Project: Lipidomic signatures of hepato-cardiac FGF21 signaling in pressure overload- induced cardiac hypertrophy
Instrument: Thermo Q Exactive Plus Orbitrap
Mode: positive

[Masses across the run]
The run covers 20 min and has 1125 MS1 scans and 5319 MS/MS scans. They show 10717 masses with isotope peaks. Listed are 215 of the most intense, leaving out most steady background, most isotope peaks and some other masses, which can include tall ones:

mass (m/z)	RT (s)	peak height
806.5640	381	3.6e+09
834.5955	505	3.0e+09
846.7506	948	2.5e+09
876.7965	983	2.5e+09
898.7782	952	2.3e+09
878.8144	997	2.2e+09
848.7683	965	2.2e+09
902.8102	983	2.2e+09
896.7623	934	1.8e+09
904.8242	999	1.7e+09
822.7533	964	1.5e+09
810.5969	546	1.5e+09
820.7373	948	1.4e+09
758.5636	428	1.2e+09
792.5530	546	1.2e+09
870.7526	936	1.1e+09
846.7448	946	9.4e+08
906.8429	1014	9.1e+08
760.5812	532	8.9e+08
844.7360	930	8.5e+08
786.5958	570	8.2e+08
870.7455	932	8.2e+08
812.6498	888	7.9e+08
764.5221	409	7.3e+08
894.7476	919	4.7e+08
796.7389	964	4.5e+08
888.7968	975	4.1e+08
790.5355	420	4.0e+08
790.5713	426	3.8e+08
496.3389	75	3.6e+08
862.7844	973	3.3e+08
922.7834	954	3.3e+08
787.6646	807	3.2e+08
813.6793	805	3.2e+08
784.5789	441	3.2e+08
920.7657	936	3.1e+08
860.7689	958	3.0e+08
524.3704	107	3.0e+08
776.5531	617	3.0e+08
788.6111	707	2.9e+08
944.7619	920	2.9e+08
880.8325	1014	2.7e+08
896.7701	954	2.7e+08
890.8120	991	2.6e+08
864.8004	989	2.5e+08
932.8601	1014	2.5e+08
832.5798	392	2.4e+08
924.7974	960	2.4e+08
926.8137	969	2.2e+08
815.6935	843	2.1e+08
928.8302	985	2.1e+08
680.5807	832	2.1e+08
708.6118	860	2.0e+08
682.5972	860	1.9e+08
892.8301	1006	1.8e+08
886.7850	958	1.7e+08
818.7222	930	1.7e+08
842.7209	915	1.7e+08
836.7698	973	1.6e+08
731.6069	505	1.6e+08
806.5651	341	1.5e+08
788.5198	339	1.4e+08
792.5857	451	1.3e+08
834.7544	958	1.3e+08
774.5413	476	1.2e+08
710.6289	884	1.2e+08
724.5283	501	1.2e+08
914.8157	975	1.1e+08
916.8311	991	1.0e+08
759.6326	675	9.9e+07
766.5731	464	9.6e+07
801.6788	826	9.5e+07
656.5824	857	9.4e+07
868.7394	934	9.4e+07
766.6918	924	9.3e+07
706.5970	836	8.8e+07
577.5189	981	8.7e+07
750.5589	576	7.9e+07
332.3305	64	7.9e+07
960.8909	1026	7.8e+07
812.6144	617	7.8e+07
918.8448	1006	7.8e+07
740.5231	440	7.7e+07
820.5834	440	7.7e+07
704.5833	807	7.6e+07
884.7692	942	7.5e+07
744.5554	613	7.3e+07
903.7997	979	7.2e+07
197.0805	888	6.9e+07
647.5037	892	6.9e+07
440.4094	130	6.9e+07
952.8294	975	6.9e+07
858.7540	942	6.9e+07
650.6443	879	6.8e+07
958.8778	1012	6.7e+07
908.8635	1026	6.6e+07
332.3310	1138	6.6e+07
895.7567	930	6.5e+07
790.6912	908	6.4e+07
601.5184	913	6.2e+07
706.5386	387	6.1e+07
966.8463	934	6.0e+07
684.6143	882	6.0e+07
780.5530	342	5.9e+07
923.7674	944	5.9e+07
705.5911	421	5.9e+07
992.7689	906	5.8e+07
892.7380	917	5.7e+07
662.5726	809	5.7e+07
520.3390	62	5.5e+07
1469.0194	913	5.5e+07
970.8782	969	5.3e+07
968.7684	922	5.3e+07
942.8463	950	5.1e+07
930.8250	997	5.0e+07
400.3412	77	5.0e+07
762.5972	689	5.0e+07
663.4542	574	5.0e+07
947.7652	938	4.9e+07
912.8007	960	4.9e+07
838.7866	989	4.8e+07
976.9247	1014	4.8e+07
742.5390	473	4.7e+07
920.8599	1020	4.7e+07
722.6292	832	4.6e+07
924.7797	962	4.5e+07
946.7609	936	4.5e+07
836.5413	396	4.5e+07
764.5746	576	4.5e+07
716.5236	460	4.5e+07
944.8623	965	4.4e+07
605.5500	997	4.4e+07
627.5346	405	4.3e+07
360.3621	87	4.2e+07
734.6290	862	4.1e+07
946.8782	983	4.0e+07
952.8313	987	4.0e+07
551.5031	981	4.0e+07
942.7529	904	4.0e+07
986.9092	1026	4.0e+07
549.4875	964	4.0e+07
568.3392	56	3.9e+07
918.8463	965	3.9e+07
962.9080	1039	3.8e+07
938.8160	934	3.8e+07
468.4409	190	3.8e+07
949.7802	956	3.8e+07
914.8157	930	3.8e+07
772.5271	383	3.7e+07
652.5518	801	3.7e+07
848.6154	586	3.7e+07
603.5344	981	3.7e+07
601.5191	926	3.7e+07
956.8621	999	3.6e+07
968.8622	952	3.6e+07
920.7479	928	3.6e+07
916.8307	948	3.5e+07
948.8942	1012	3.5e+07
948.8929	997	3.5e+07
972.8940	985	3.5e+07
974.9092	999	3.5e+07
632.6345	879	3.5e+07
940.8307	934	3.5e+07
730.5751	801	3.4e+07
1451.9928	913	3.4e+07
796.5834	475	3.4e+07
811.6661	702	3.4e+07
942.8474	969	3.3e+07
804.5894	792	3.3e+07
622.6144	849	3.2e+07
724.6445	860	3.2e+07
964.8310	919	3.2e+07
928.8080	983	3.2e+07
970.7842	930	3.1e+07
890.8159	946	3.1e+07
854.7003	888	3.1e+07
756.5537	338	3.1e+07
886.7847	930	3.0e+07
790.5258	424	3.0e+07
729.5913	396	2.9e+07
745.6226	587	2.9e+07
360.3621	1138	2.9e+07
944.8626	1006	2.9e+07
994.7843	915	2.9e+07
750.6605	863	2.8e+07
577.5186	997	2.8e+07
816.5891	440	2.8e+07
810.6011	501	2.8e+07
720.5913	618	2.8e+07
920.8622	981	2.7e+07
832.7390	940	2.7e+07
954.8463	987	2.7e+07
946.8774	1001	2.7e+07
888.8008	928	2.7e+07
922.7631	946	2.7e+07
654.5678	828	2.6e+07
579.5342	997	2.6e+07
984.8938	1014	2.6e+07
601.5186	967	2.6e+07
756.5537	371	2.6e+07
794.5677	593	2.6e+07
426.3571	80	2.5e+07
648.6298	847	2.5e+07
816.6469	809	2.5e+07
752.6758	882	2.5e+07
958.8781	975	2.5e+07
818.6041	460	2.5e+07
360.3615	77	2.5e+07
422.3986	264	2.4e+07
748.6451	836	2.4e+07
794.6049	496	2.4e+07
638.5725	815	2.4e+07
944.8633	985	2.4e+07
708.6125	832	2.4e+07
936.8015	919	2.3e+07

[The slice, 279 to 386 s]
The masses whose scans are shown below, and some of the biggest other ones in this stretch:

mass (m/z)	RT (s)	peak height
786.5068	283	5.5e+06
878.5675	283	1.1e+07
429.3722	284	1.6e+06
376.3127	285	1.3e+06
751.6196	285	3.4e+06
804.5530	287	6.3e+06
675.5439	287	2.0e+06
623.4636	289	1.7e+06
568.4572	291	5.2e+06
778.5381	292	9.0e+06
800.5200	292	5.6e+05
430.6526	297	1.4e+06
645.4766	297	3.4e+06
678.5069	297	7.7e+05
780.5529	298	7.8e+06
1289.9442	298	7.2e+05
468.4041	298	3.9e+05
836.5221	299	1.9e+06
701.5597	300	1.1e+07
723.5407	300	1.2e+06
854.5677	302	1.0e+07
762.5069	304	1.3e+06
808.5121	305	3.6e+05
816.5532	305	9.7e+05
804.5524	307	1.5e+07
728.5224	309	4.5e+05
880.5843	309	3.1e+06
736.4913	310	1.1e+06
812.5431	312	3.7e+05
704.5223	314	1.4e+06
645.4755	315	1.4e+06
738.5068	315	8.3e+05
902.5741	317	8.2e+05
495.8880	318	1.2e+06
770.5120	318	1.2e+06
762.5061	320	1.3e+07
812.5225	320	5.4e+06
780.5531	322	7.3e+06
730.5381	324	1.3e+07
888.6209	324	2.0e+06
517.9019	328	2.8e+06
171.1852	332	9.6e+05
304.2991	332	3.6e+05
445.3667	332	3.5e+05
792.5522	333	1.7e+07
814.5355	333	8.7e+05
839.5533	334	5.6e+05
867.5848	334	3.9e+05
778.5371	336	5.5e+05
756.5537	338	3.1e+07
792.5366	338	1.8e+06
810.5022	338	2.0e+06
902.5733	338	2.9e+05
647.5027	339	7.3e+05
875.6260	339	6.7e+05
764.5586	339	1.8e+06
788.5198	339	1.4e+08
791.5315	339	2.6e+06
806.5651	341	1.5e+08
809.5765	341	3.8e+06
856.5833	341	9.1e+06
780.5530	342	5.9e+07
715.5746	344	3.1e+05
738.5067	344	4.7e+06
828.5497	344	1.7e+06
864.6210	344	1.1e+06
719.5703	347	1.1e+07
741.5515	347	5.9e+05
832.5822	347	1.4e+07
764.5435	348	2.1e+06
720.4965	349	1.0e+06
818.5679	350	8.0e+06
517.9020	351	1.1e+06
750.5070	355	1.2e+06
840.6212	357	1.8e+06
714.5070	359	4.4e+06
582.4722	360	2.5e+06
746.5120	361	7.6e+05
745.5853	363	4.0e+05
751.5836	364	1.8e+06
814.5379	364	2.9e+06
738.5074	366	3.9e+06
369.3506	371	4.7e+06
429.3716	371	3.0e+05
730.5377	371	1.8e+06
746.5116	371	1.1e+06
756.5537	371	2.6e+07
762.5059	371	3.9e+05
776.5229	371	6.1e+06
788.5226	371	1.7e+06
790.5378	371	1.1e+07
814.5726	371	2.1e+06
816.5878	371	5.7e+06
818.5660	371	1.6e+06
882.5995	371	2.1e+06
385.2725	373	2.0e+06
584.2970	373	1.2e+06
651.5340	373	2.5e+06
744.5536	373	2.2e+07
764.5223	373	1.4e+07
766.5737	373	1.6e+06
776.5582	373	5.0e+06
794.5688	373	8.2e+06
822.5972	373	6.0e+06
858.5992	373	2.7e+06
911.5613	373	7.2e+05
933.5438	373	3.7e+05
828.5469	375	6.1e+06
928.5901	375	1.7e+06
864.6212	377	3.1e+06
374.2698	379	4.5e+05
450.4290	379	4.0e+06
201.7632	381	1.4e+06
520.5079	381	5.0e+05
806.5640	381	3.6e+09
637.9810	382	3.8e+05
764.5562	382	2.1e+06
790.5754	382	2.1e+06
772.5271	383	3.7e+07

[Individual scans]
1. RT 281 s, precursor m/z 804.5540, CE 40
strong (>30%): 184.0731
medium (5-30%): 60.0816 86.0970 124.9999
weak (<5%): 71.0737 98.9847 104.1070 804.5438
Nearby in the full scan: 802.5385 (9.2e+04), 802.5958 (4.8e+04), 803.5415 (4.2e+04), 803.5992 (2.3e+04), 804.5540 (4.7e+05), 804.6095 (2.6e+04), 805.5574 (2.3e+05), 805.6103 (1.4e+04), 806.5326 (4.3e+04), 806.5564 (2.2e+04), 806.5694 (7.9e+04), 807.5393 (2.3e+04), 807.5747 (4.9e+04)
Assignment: phosphatidylcholine; PC 38:7; C46H78NO8P; [M+H]+. Sum composition; the individual chains are not resolved.
Peak assignments: 184.0731 C5H15NO4P+; 124.9999 C2H6O4P+; 98.9847 H4O4P+; 86.0970 C5H12N+; 60.0816 C3H10N+

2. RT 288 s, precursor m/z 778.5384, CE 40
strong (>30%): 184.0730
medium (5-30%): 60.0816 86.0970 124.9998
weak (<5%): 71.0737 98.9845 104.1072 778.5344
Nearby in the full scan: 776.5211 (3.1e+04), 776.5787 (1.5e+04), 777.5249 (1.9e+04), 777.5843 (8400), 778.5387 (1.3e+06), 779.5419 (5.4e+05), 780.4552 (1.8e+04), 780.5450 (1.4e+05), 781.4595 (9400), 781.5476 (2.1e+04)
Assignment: Level 3: PC 36:6 | C44H76NO8P | [M+H]+. Sum composition; the individual chains are not resolved.
Peak assignments: 778.5344 C44H77NO8P+ (precursor); 184.0730 C5H15NO4P+; 124.9998 C2H6O4P+; 98.9845 H4O4P+; 86.0970 C5H12N+; 60.0816 C3H10N+

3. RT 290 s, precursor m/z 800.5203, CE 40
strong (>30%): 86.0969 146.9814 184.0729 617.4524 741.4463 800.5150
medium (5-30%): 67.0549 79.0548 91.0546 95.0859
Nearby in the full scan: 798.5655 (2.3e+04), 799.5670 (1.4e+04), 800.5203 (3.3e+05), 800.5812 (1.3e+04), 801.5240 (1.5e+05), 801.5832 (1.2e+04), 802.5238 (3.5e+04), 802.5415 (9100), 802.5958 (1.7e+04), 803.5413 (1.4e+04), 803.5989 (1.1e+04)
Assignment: Elutes with scan 2, and together they fit one molecule, C44H76NO8P, as [M+H]+ there and [M+Na]+ here. That would make the ion C44H76NNaO8P+.
Peak assignments: 800.5150 C44H76NNaO8P+ (precursor); 741.4463 C41H67NaO8P+ loss of C3H9N; 146.9814 C2H5NaO4P+; 95.0859 C7H11+; 91.0546 C7H7+; 86.0969 C5H12N+; 79.0548 C6H7+; 67.0549 C5H7+

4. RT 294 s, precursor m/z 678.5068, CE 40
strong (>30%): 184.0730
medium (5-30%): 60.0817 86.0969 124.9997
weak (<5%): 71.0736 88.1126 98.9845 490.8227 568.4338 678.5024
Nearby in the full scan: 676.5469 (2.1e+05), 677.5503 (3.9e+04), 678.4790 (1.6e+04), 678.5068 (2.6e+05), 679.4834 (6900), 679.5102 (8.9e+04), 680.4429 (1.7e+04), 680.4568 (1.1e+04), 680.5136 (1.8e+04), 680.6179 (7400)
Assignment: phosphatidylcholine; PC 28:0; C36H72NO8P; [M+H]+. Only the total of carbons and double bonds is known.
Peak assignments: 678.5024 C36H73NO8P+ (precursor); 184.0730 C5H15NO4P+; 124.9997 C2H6O4P+; 86.0969 C5H12N+; 60.0817 C3H10N+

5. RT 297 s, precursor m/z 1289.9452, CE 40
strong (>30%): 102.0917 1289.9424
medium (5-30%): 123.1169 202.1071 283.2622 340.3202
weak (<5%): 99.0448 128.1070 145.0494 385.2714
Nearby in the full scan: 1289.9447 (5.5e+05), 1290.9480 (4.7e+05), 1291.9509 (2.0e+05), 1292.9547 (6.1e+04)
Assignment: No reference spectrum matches. No formula scored well. Small ions: 123.1169 C9H15+, 99.0448 C5H7O2+.

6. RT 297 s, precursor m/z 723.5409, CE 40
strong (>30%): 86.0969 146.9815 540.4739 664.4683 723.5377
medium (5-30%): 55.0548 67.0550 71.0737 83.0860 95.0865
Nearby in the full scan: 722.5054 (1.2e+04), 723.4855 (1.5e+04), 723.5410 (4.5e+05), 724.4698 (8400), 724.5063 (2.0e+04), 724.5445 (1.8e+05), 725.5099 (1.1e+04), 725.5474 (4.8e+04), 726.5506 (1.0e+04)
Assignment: Likely formula C39H77N2O6P ([M+Na]+, ion C39H77N2NaO6P+). (p = 0.98).
Peak assignments: 723.5377 C39H77N2NaO6P+ (precursor); 664.4683 C36H68NNaO6P+ loss of C3H9N; 95.0865 C7H11+; 86.0969 C5H12N+; 83.0860 C6H11+; 67.0550 C5H7+; 55.0548 C4H7+

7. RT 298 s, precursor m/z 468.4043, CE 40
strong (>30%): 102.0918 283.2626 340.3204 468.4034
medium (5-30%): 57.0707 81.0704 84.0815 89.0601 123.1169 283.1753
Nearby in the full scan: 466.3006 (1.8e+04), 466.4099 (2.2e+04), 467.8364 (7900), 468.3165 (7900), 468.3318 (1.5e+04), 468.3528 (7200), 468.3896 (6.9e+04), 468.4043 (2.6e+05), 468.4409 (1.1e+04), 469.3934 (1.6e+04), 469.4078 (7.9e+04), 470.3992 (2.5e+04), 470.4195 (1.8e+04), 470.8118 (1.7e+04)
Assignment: Precursor ion composition C28H54NO4+; no structure assigned.
Peak assignments: 468.4034 C28H54NO4+ (precursor); 340.3204 C21H42NO2+; 283.2626 C18H35O2+; 123.1169 C9H15+; 102.0918 C5H12NO+; 84.0815 C5H10N+; 81.0704 C6H9+; 57.0707 C4H9+

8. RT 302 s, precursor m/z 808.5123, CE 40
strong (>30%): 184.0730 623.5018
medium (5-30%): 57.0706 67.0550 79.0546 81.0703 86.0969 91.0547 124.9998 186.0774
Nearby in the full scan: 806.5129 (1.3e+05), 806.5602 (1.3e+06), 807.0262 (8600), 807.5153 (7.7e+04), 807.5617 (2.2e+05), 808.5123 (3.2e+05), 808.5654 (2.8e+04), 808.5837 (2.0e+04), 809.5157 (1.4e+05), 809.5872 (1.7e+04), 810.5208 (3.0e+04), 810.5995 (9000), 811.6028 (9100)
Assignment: PS 38:6, C44H74NO10P, [M+H]+; phosphatidylserine by its class-specific fragments. Sum composition; the individual chains are not resolved.
Peak assignments: 91.0547 C7H7+; 81.0703 C6H9+; 79.0546 C6H7+; 67.0550 C5H7+; 57.0706 C4H9+

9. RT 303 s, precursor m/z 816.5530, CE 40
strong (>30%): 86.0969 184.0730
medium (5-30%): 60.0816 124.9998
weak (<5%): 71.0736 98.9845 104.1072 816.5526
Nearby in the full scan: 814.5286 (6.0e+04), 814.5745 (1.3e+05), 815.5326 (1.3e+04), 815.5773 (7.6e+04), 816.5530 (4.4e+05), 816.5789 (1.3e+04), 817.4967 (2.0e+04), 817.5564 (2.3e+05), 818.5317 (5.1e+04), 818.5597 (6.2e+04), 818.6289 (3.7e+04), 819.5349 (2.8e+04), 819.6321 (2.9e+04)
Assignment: Precursor ion composition C47H79NO8P+; no structure assigned.
Peak assignments: 816.5526 C47H79NO8P+ (precursor); 184.0730 C5H15NO4P+; 124.9998 C2H6O4P+; 86.0969 C5H12N+; 60.0816 C3H10N+

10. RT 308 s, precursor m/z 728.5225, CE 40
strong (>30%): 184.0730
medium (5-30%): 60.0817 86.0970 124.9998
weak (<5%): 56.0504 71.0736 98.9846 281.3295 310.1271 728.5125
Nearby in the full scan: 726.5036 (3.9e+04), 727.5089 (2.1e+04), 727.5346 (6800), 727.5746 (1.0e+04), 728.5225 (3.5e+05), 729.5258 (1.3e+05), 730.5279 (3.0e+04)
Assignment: Fragments are those of a phosphatidylcholine. Mass fits PC 32:3, C40H74NO8P, as [M+H]+.
Peak assignments: 184.0730 C5H15NO4P+; 124.9998 C2H6O4P+; 98.9846 H4O4P+; 86.0970 C5H12N+; 60.0817 C3H10N+

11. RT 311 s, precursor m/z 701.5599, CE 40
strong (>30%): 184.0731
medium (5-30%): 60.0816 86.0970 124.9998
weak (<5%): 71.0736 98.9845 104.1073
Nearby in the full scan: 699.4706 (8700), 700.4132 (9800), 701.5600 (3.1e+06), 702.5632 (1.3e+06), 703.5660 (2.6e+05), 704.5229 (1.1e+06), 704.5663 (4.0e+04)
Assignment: This mass peaks at the same time as that of scan 6, and together they fit one molecule, C39H77N2O6P, as [M+Na]+ there and [M+H]+ here. SM 34:2;O2, C39H77N2O6P, [M+H]+; sphingomyelin by its class-specific fragments. Sum composition; the individual chains are not resolved.
Peak assignments: 184.0731 C5H15NO4P+; 124.9998 C2H6O4P+; 86.0970 C5H12N+; 60.0816 C3H10N+

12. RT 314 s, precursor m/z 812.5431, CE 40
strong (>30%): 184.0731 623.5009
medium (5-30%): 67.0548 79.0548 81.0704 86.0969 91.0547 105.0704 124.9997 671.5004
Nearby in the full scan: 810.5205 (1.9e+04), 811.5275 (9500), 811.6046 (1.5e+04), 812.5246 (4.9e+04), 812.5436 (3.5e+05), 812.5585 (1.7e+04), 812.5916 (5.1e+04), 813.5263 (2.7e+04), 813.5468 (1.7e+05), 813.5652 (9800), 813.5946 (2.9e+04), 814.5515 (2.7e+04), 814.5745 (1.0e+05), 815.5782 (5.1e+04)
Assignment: Ion formula C44H79NO10P+; adduct and structure open. (p = 0.94).
Peak assignments: 671.5004 C38H72O7P+; 184.0731 C5H15NO4P+; 124.9997 C2H6O4P+; 105.0704 C8H9+; 91.0547 C7H7+; 86.0969 C5H12N+; 81.0704 C6H9+; 79.0548 C6H7+; 67.0548 C5H7+

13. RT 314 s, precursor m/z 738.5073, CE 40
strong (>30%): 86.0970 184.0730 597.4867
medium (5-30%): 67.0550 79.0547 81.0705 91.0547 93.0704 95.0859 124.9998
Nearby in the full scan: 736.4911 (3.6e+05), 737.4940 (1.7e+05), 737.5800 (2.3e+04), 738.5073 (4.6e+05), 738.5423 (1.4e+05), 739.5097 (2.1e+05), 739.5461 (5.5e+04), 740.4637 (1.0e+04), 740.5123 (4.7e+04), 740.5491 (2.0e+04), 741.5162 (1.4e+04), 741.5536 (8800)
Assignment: Ion formula C41H73NO8P+; adduct and structure open. (p = 0.98).
Peak assignments: 184.0730 C5H15NO4P+; 124.9998 C2H6O4P+; 95.0859 C7H11+; 93.0704 C7H9+; 91.0547 C7H7+; 86.0970 C5H12N+; 81.0705 C6H9+; 79.0547 C6H7+; 67.0550 C5H7+

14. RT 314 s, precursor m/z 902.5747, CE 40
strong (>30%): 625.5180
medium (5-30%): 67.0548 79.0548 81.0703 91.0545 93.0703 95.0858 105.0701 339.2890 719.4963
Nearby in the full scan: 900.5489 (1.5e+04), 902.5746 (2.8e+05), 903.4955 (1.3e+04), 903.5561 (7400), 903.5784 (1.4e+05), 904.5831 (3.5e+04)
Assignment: Likely formula C47H81O13P ([M+NH4]+, ion C47H85NO13P+). (p = 0.91). Likely class: Glycerophospholipids.
Peak assignments: 339.2890 C21H39O3+; 105.0701 C8H9+; 95.0858 C7H11+; 93.0703 C7H9+; 91.0545 C7H7+; 81.0703 C6H9+; 79.0548 C6H7+; 67.0548 C5H7+

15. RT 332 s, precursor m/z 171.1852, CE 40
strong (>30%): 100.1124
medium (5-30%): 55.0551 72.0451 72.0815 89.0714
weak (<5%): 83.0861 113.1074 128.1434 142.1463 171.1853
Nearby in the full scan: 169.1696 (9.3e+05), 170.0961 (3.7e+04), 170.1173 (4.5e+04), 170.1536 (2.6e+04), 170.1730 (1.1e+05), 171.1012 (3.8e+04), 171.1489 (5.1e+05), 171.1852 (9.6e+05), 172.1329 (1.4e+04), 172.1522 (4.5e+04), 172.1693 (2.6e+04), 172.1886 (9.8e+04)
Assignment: Likely formula C10H22N2 ([M+H]+, ion C10H23N2+). (p = 0.89).
Peak assignments: 171.1853 C10H23N2+ (precursor); 128.1434 C8H18N+ loss of C2H5N; 100.1124 C6H14N+ loss of C4H9N; 72.0815 C4H10N+ loss of C6H13N; 55.0551 C4H7+

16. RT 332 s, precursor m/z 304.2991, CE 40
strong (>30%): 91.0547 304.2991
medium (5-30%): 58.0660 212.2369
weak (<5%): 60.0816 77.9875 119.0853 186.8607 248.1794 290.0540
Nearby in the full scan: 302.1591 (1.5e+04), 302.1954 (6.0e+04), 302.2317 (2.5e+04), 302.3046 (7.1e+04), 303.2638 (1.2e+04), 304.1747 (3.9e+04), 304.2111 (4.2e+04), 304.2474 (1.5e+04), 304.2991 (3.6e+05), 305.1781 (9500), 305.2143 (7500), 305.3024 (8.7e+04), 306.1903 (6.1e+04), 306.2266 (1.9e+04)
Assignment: Ion formula C21H38N+; adduct and structure open. (p = 1.00).
Peak assignments: 304.2991 C21H38N+ (precursor); 212.2369 C14H30N+ loss of C7H8; 119.0853 C9H11+; 91.0547 C7H7+; 58.0660 C3H8N+

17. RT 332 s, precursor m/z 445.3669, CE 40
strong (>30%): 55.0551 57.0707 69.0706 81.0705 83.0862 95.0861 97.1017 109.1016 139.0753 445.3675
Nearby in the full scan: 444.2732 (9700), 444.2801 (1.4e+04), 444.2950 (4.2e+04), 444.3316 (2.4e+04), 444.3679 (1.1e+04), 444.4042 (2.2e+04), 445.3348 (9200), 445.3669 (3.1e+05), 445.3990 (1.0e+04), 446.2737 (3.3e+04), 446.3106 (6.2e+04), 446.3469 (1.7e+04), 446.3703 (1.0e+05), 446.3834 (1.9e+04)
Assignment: Ion formula C29H49O3+; adduct and structure open. (p = 0.98).
Peak assignments: 445.3675 C29H49O3+ (precursor); 139.0753 C8H11O2+; 109.1016 C8H13+; 97.1017 C7H13+; 95.0861 C7H11+; 83.0862 C6H11+; 81.0705 C6H9+; 69.0706 C5H9+; 57.0707 C4H9+; 55.0551 C4H7+

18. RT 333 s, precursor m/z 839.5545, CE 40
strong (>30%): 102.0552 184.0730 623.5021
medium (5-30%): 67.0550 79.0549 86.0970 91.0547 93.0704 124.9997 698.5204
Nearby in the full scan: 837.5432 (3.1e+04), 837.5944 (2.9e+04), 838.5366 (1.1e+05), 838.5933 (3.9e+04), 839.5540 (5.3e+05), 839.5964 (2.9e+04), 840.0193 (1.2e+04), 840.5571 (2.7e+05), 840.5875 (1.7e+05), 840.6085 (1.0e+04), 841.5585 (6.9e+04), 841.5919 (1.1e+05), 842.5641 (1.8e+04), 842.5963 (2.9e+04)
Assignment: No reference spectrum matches. No formula scored well. Small ions: 102.0552 C4H8NO2+, 93.0704 C7H9+, 91.0547 C7H7+, 86.0970 C5H12N+, 79.0549 C6H7+, 67.0550 C5H7+. Often a marker: 91.0547 (benzyl or tropylium); isomers are possible.

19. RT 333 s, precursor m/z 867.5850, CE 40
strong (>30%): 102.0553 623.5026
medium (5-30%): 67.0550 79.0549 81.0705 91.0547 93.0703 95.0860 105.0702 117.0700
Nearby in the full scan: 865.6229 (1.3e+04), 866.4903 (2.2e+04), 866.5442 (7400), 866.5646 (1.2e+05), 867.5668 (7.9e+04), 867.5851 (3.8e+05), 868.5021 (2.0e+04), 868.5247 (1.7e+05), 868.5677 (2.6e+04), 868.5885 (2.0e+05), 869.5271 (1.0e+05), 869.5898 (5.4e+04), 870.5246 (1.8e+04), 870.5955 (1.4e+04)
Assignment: Probably PS 41:6, C47H80NO10P, as [M+NH4]+. (p = 0.72).
Peak assignments: 117.0700 C9H9+; 105.0702 C8H9+; 102.0553 C4H8NO2+; 95.0860 C7H11+; 93.0703 C7H9+; 91.0547 C7H7+; 81.0705 C6H9+; 79.0549 C6H7+; 67.0550 C5H7+

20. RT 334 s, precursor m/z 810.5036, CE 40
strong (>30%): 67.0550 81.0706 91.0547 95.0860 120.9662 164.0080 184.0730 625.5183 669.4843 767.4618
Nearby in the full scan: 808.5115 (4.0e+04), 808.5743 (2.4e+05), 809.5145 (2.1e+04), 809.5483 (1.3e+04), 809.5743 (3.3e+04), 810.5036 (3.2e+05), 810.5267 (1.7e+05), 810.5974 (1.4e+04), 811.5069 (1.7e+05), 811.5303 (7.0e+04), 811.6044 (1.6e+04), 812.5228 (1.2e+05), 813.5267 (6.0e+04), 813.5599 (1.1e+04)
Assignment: Best ion formula, uncertain: C45H74NNaO8P+. (p = 0.75).
Peak assignments: 767.4618 C43H69NaO8P+ loss of C2H5N; 164.0080 C2H8NNaO4P+; 95.0860 C7H11+; 91.0547 C7H7+; 81.0706 C6H9+; 67.0550 C5H7+

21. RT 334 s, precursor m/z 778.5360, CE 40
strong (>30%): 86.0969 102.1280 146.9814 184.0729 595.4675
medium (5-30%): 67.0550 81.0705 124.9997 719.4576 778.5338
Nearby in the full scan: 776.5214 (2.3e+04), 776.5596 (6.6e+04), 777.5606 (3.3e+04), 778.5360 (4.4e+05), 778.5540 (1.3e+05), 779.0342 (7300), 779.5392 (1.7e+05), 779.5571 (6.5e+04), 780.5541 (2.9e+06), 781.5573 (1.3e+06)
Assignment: Likely formula C42H78NO8P ([M+Na]+, ion C42H78NNaO8P+). (p = 0.92).
Peak assignments: 778.5338 C42H78NNaO8P+ (precursor); 146.9814 C2H5NaO4P+; 102.1280 C6H16N+; 86.0969 C5H12N+; 81.0705 C6H9+; 67.0550 C5H7+

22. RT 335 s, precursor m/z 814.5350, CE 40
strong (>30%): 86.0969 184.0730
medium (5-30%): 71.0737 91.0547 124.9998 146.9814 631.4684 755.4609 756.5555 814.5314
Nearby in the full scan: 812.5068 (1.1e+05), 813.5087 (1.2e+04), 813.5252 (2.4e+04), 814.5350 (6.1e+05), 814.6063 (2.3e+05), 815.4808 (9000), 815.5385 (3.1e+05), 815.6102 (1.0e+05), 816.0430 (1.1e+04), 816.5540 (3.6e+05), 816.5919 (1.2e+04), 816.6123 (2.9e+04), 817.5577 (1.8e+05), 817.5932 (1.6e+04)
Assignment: Best ion formula, uncertain: C45H78NNaO8P+. (p = 0.67).
Peak assignments: 814.5314 C45H78NNaO8P+ (precursor); 755.4609 C42H69NaO8P+ loss of C3H9N; 146.9814 C2H5NaO4P+; 91.0547 C7H7+; 86.0969 C5H12N+

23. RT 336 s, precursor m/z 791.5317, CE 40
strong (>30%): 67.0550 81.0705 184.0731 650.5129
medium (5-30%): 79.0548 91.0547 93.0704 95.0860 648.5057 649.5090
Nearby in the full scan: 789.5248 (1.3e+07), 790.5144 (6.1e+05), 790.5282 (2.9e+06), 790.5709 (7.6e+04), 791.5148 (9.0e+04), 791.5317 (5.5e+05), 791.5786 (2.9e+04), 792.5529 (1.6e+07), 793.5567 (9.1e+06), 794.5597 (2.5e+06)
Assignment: Best ion formula, uncertain: C44H76N2O8P+. This ion alone may not settle the call. (p = 0.89).
Peak assignments: 184.0731 C5H15NO4P+; 95.0860 C7H11+; 93.0704 C7H9+; 91.0547 C7H7+; 81.0705 C6H9+; 79.0548 C6H7+; 67.0550 C5H7+

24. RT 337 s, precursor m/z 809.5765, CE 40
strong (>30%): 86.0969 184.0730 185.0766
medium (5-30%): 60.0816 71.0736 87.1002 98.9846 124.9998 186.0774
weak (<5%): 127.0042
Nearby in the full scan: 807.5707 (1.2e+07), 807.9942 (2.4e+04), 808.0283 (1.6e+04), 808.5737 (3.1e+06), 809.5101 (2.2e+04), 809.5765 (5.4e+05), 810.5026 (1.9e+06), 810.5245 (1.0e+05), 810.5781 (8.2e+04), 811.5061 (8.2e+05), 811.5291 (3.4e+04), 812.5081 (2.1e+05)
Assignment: Best ion formula, uncertain: C45H82N2O8P+.
Peak assignments: 184.0730 C5H15NO4P+; 124.9998 C2H6O4P+; 98.9846 H4O4P+; 86.0969 C5H12N+; 60.0816 C3H10N+

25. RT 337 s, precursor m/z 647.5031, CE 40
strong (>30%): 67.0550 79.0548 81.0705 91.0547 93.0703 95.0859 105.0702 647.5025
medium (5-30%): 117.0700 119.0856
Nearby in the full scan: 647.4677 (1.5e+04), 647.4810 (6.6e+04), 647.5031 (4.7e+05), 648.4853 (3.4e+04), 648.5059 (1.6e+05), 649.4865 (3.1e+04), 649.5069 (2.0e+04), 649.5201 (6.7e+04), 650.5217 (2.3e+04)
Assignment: Likely formula C43H68O5 ([M+H-H2O]+, ion C43H67O4+). (p = 0.88).
Peak assignments: 647.5025 C43H67O4+ (precursor); 119.0856 C9H11+; 117.0700 C9H9+; 105.0702 C8H9+; 95.0859 C7H11+; 93.0703 C7H9+; 91.0547 C7H7+; 81.0705 C6H9+; 79.0548 C6H7+; 67.0550 C5H7+

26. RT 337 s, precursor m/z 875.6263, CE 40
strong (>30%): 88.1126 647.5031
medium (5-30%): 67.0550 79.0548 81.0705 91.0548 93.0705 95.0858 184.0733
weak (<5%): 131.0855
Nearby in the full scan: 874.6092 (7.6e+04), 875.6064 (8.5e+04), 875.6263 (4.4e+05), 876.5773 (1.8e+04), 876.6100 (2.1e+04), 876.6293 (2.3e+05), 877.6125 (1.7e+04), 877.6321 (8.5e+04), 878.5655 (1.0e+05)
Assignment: Best ion formula, uncertain: C50H88N2O8P+.
Peak assignments: 184.0733 C5H15NO4P+; 131.0855 C10H11+; 95.0858 C7H11+; 93.0705 C7H9+; 91.0548 C7H7+; 88.1126 C5H14N+; 81.0705 C6H9+; 79.0548 C6H7+; 67.0550 C5H7+

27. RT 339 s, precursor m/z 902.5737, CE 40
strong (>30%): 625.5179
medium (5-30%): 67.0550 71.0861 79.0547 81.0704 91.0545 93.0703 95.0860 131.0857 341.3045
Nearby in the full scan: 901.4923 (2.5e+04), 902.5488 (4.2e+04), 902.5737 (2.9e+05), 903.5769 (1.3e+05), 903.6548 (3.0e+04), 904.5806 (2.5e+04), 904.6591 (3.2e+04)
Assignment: Likely formula C47H81O13P ([M+NH4]+, ion C47H85NO13P+). (p = 0.90).
Peak assignments: 341.3045 C21H41O3+; 131.0857 C10H11+; 95.0860 C7H11+; 93.0703 C7H9+; 91.0545 C7H7+; 81.0704 C6H9+; 79.0547 C6H7+; 71.0861 C5H11+; 67.0550 C5H7+

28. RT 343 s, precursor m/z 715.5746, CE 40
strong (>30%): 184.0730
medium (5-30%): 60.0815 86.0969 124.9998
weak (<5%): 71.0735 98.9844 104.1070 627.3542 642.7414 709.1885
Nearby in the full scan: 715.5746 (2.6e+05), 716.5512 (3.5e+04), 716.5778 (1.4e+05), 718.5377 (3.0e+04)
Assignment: SM 35:2;O2, C40H79N2O6P, [M+H]+; sphingomyelin by its class-specific fragments.
Peak assignments: 184.0730 C5H15NO4P+; 124.9998 C2H6O4P+; 86.0969 C5H12N+; 60.0815 C3H10N+

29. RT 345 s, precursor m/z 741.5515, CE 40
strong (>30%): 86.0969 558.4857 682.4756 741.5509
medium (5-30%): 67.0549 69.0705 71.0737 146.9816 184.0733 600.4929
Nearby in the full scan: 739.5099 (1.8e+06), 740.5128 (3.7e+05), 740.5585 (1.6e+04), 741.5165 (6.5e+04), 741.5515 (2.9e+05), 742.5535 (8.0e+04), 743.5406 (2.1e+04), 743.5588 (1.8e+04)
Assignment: Best ion formula, uncertain: C39H79N2NaO7P+. (p = 0.90).
Peak assignments: 741.5509 C39H79N2NaO7P+ (precursor); 558.4857 C34H65NNaO3+; 86.0969 C5H12N+; 69.0705 C5H9+; 67.0549 C5H7+

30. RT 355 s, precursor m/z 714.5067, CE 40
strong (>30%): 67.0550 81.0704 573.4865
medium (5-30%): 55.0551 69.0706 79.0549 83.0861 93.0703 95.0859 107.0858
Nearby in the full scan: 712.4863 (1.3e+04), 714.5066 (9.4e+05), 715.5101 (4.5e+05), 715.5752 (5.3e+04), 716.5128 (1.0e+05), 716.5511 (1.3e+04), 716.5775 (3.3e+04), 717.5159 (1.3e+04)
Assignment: Fragments are those of a phosphatidylethanolamine. Mass fits PE 34:3, C39H72NO8P, as [M+H]+.
Peak assignments: 573.4865 C37H65O4+; 107.0858 C8H11+; 95.0859 C7H11+; 93.0703 C7H9+; 83.0861 C6H11+; 81.0704 C6H9+; 79.0549 C6H7+; 69.0706 C5H9+; 67.0550 C5H7+; 55.0551 C4H7+

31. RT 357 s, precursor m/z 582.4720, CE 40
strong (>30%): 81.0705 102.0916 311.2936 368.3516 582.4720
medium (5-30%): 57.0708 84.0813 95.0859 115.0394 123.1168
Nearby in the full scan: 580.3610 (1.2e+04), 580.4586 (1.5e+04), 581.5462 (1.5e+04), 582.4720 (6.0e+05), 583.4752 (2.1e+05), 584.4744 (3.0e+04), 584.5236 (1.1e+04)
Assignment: Ion formula C34H64NO6+; adduct and structure open. (p = 0.93).
Peak assignments: 582.4720 C34H64NO6+ (precursor); 368.3516 C23H46NO2+; 311.2936 C20H39O2+; 123.1168 C9H15+; 115.0394 C5H7O3+; 102.0916 C5H12NO+; 95.0859 C7H11+; 84.0813 C5H10N+; 81.0705 C6H9+; 57.0708 C4H9+

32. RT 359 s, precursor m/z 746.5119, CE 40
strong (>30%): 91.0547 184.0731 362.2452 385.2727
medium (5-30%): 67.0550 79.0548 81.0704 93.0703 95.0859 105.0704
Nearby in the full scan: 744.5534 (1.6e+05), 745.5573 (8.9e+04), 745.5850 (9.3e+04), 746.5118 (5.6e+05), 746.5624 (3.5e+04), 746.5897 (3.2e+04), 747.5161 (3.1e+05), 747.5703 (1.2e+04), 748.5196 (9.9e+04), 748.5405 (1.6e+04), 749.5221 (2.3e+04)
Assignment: Ion formula C43H73NO7P+; adduct and structure open. (p = 0.90). Likely class: Glycerophospholipids.
Peak assignments: 362.2452 C18H37NO4P+; 184.0731 C5H15NO4P+; 105.0704 C8H9+; 95.0859 C7H11+; 93.0703 C7H9+; 91.0547 C7H7+; 81.0704 C6H9+; 79.0548 C6H7+; 67.0550 C5H7+

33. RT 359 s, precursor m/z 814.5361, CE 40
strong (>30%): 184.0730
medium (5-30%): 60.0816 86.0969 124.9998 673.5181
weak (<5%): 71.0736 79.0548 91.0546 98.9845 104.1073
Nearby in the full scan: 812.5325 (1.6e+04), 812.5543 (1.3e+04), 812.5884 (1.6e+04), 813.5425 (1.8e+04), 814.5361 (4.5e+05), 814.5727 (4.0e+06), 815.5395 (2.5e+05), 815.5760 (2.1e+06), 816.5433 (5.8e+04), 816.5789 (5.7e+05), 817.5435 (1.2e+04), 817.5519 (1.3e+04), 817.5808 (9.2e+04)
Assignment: Ion formula C45H78NNaO8P+; adduct and structure open. This ion alone may not settle the call. (p = 0.93).
Peak assignments: 673.5181 C43H70NaO4+; 86.0969 C5H12N+; 60.0816 C3H10N+

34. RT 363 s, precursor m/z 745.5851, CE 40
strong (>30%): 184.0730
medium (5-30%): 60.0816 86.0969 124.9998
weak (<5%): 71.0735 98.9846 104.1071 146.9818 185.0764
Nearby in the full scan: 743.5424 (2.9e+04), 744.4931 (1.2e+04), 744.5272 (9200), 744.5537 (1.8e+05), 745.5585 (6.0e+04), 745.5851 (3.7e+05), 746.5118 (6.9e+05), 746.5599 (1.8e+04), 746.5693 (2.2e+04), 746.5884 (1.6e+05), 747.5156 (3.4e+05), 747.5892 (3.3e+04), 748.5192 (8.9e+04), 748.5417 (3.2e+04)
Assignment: Best ion formula, uncertain: C41H82N2O7P+. The call may need more than this one scan. (p = 0.83).
Peak assignments: 184.0730 C5H15NO4P+; 124.9998 C2H6O4P+; 86.0969 C5H12N+; 60.0816 C3H10N+

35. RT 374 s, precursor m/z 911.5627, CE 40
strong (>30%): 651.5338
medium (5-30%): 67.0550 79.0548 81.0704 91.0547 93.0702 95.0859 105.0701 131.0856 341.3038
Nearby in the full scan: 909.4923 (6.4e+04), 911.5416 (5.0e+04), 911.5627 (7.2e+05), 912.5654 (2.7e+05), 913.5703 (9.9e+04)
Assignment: Probably PI 40:6, C49H83O13P, as [M+H]+. (p = 0.89).
Peak assignments: 131.0856 C10H11+; 105.0701 C8H9+; 95.0859 C7H11+; 93.0702 C7H9+; 91.0547 C7H7+; 81.0704 C6H9+; 79.0548 C6H7+; 67.0550 C5H7+

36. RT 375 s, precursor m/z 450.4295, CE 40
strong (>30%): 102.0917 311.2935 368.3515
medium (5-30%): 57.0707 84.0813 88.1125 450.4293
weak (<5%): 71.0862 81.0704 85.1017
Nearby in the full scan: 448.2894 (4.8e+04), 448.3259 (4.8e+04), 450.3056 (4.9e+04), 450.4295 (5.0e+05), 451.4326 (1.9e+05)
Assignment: Ion formula C29H56NO2+; adduct and structure open. (p = 0.97).
Peak assignments: 450.4293 C29H56NO2+ (precursor); 368.3515 C23H46NO2+ loss of C6H10; 102.0917 C5H12NO+; 88.1125 C5H14N+; 84.0813 C5H10N+; 71.0862 C5H11+; 57.0707 C4H9+

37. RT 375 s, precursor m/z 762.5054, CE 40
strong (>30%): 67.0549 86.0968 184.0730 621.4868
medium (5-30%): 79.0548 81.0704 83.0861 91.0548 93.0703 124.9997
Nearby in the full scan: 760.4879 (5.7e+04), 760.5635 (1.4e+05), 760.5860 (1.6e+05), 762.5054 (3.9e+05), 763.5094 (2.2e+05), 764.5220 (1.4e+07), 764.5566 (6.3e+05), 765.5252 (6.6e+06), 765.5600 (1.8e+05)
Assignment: Ion formula C41H74NNaO8P+; adduct and structure open. This ion alone may not settle the call. (p = 0.98).
Peak assignments: 621.4868 C39H66NaO4+; 93.0703 C7H9+; 91.0548 C7H7+; 86.0968 C5H12N+; 83.0861 C6H11+; 81.0704 C6H9+; 79.0548 C6H7+; 67.0549 C5H7+

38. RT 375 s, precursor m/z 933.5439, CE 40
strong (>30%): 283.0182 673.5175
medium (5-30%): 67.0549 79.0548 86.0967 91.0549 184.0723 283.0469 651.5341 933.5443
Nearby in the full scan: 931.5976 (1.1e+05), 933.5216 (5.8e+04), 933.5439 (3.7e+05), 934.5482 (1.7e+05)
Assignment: Appears at about the same time as scan 35, and together they fit one molecule, C49H83O13P, as [M+H]+ there and [M+Na]+ here. [M+Na]+ of PI 40:6, C49H83O13P. (p = 0.93).
Peak assignments: 933.5443 C49H83NaO13P+ (precursor); 283.0469 C12H11O8+; 91.0549 C7H7+; 79.0548 C6H7+; 67.0549 C5H7+

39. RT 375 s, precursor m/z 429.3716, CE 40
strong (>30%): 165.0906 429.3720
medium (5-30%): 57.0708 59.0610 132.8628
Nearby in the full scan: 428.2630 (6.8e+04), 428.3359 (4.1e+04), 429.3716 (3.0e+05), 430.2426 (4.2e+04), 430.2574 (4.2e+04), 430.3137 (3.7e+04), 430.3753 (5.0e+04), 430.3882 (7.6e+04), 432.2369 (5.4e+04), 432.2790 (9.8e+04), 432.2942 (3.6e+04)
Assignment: Ion formula C29H49O2+; adduct and structure open. (p = 0.96). Likely class: Prenol lipids. A better scan would help confirm this.
Chance of each structure for C29H48O2 [M+H]+: Cc1c(C)c2c(c(C)c1O)CCC(C)(C=CCC(C)CCCC(C)CCCC(C)C)O2, p=0.23; something else, p=0.77
Peak assignments: 429.3720 C29H49O2+ (precursor); 165.0906 C10H13O2+; 57.0708 C4H9+

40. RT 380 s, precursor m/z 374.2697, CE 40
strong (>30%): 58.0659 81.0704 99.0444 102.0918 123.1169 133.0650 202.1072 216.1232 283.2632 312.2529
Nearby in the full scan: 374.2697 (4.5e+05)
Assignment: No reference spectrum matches. Ranked ion formulas (unconfirmed): C23H36NO3+ 0.62. Top candidate: [M+H]+ of C23H35NO3. Assuming C23H36NO3+: assigned product ions: 133.0650 C9H9O+, 123.1169 C9H15+, 102.0918 C5H12NO+, 99.0444 C5H7O2+, 81.0704 C6H9+, 58.0659 C3H8N+.

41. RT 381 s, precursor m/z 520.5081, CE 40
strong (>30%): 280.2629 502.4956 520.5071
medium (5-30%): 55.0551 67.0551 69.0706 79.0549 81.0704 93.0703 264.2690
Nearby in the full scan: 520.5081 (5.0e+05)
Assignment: Ion formula C34H66NO2+; adduct and structure open. (p = 0.94).
Peak assignments: 520.5071 C34H66NO2+ (precursor); 280.2629 C18H34NO+; 264.2690 C18H34N+; 93.0703 C7H9+; 81.0704 C6H9+; 79.0549 C6H7+; 69.0706 C5H9+; 67.0551 C5H7+; 55.0551 C4H7+

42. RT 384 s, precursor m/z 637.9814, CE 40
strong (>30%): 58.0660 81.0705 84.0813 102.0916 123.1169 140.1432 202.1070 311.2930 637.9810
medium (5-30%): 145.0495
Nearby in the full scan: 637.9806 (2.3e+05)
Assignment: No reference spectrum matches. No formula scored well. Small ions: 140.1432 C9H18N+, 123.1169 C9H15+, 84.0813 C5H10N+, 81.0705 C6H9+, 58.0660 C3H8N+. Often a marker: 84.0813 (lysine or pipecolate immonium); isomers are possible.

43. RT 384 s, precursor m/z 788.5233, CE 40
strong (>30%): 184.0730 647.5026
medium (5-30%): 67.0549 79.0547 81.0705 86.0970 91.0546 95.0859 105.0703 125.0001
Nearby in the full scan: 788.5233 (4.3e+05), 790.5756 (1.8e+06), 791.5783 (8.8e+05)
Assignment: Ion formula C45H75NO8P+; adduct and structure open. (p = 1.00).
Peak assignments: 184.0730 C5H15NO4P+; 125.0001 C2H6O4P+; 105.0703 C8H9+; 95.0859 C7H11+; 91.0546 C7H7+; 86.0970 C5H12N+; 81.0705 C6H9+; 79.0547 C6H7+; 67.0549 C5H7+

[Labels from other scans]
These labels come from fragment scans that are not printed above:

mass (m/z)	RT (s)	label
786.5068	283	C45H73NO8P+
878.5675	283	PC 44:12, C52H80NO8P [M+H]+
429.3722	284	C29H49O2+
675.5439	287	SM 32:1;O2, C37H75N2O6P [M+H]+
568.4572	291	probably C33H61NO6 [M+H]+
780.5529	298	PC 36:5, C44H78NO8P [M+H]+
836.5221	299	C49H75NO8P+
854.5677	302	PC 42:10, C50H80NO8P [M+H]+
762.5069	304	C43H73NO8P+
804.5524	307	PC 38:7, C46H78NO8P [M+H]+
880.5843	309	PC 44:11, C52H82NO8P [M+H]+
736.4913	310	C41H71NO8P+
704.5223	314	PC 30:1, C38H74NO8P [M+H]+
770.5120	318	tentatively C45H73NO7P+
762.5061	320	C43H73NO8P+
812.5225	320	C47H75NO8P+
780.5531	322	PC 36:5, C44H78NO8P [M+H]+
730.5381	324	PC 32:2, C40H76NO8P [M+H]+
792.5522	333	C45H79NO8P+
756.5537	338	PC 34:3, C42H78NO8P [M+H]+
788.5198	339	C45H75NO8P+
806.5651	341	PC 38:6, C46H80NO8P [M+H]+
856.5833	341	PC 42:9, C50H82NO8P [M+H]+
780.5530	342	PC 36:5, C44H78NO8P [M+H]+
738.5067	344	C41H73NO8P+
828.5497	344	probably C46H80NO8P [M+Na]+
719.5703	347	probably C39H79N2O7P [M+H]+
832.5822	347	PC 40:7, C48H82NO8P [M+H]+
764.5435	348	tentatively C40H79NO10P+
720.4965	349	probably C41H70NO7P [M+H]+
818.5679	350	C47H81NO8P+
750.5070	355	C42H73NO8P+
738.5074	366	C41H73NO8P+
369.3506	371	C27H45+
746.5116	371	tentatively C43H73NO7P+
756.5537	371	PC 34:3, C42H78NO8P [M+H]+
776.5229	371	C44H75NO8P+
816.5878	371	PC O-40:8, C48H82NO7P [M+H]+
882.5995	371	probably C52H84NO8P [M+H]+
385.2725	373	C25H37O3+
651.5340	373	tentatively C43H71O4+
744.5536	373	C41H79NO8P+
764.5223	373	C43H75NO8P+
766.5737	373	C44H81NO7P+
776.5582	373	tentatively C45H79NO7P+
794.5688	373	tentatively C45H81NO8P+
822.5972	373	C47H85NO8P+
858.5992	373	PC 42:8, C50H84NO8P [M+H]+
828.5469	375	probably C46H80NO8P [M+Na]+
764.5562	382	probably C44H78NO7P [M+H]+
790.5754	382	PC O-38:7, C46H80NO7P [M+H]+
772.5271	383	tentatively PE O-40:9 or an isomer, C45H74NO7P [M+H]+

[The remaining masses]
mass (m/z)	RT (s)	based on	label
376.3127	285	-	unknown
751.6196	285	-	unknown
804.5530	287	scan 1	PC 38:7, C46H78NO8P [M+H]+
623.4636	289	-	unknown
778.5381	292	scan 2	PC 36:6, C44H76NO8P [M+H]+
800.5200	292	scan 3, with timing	probably [M+Na]+ of the molecule that gives 778.5381 (PC 36:6)
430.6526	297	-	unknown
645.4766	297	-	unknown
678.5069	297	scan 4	PC 28:0, C36H72NO8P [M+H]+
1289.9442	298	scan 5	unknown
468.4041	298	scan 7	C28H54NO4+
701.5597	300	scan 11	SM 34:2;O2, C39H77N2O6P [M+H]+
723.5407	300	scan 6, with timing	probably [M+Na]+ of the molecule that gives 701.5597 (SM 34:2;O2)
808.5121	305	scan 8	PS 38:6, C44H74NO10P [M+H]+
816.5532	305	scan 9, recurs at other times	C47H79NO8P+ (perhaps background, or a peak's tail)
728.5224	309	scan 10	PC 32:3, C40H74NO8P [M+H]+
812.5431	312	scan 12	C44H79NO10P+
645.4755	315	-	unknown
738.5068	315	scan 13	C41H73NO8P+
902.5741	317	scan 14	probably C47H81O13P [M+NH4]+
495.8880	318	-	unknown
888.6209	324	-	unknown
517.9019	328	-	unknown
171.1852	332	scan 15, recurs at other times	probably C10H22N2 [M+H]+ (perhaps background, or a peak's tail)
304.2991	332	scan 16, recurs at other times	C21H38N+ (perhaps background, or a peak's tail)
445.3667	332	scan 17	C29H49O3+
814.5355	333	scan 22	tentatively C45H78NNaO8P+
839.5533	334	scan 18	unknown
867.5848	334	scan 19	likely PS 41:6, C47H80NO10P [M+NH4]+
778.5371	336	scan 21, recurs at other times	probably C42H78NO8P [M+Na]+ (perhaps background, or a peak's tail)
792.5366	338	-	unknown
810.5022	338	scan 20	tentatively C45H74NNaO8P+
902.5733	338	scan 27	probably C47H81O13P [M+NH4]+
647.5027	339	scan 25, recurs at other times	probably C43H68O5 [M+H-H2O]+ (perhaps background, or a peak's tail)
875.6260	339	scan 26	tentatively C50H88N2O8P+
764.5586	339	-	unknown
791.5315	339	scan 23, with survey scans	probably an isotope peak of 788.5198, and not the ion that its scan alone suggests
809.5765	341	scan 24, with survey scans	probably an isotope peak of 806.5651, and not the ion that its scan alone suggests
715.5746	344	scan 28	SM 35:2;O2, C40H79N2O6P [M+H]+
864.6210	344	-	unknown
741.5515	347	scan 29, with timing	probably [M+Na]+ of the molecule that gives 719.5703 (C39H79N2O7P)
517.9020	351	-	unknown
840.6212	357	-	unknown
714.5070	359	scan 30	PE 34:3, C39H72NO8P [M+H]+
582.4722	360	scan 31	C34H64NO6+
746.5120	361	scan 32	C43H73NO7P+
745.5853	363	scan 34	tentatively C41H82N2O7P+
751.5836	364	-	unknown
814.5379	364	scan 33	probably C45H78NNaO8P+
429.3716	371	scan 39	probably C29H49O2+
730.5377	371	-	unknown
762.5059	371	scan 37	probably C41H74NNaO8P+
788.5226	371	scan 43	C45H75NO8P+
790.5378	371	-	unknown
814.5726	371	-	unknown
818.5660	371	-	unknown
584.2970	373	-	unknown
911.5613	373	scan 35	likely PI 40:6, C49H83O13P [M+H]+
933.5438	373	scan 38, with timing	probably [M+Na]+ of the molecule that gives 911.5613 (likely PI 40:6)
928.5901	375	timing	probably [M+NH4]+ of the molecule that gives 911.5613 (likely PI 40:6)
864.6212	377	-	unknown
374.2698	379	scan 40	unknown
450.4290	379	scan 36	C29H56NO2+
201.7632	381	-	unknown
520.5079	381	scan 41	C34H66NO2+
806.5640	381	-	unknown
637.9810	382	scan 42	unknown

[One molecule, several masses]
- At 292 s, 2 masses probably come from one molecule, PC 36:6 (C44H76NO8P): 778.5381 [M+H]+ and 800.5200 [M+Na]+.
- At 300 s, 2 masses probably come from one molecule, SM 34:2;O2 (C39H77N2O6P): 701.5597 [M+H]+ and 723.5407 [M+Na]+.
- At 347 s, 2 masses probably come from one molecule, C39H79N2O7P: 719.5703 [M+H]+ and 741.5515 [M+Na]+.
- At 373 s, 3 masses probably come from one molecule, likely PI 40:6 (C49H83O13P): 911.5613 [M+H]+, 933.5438 [M+Na]+ and 928.5901 [M+NH4]+.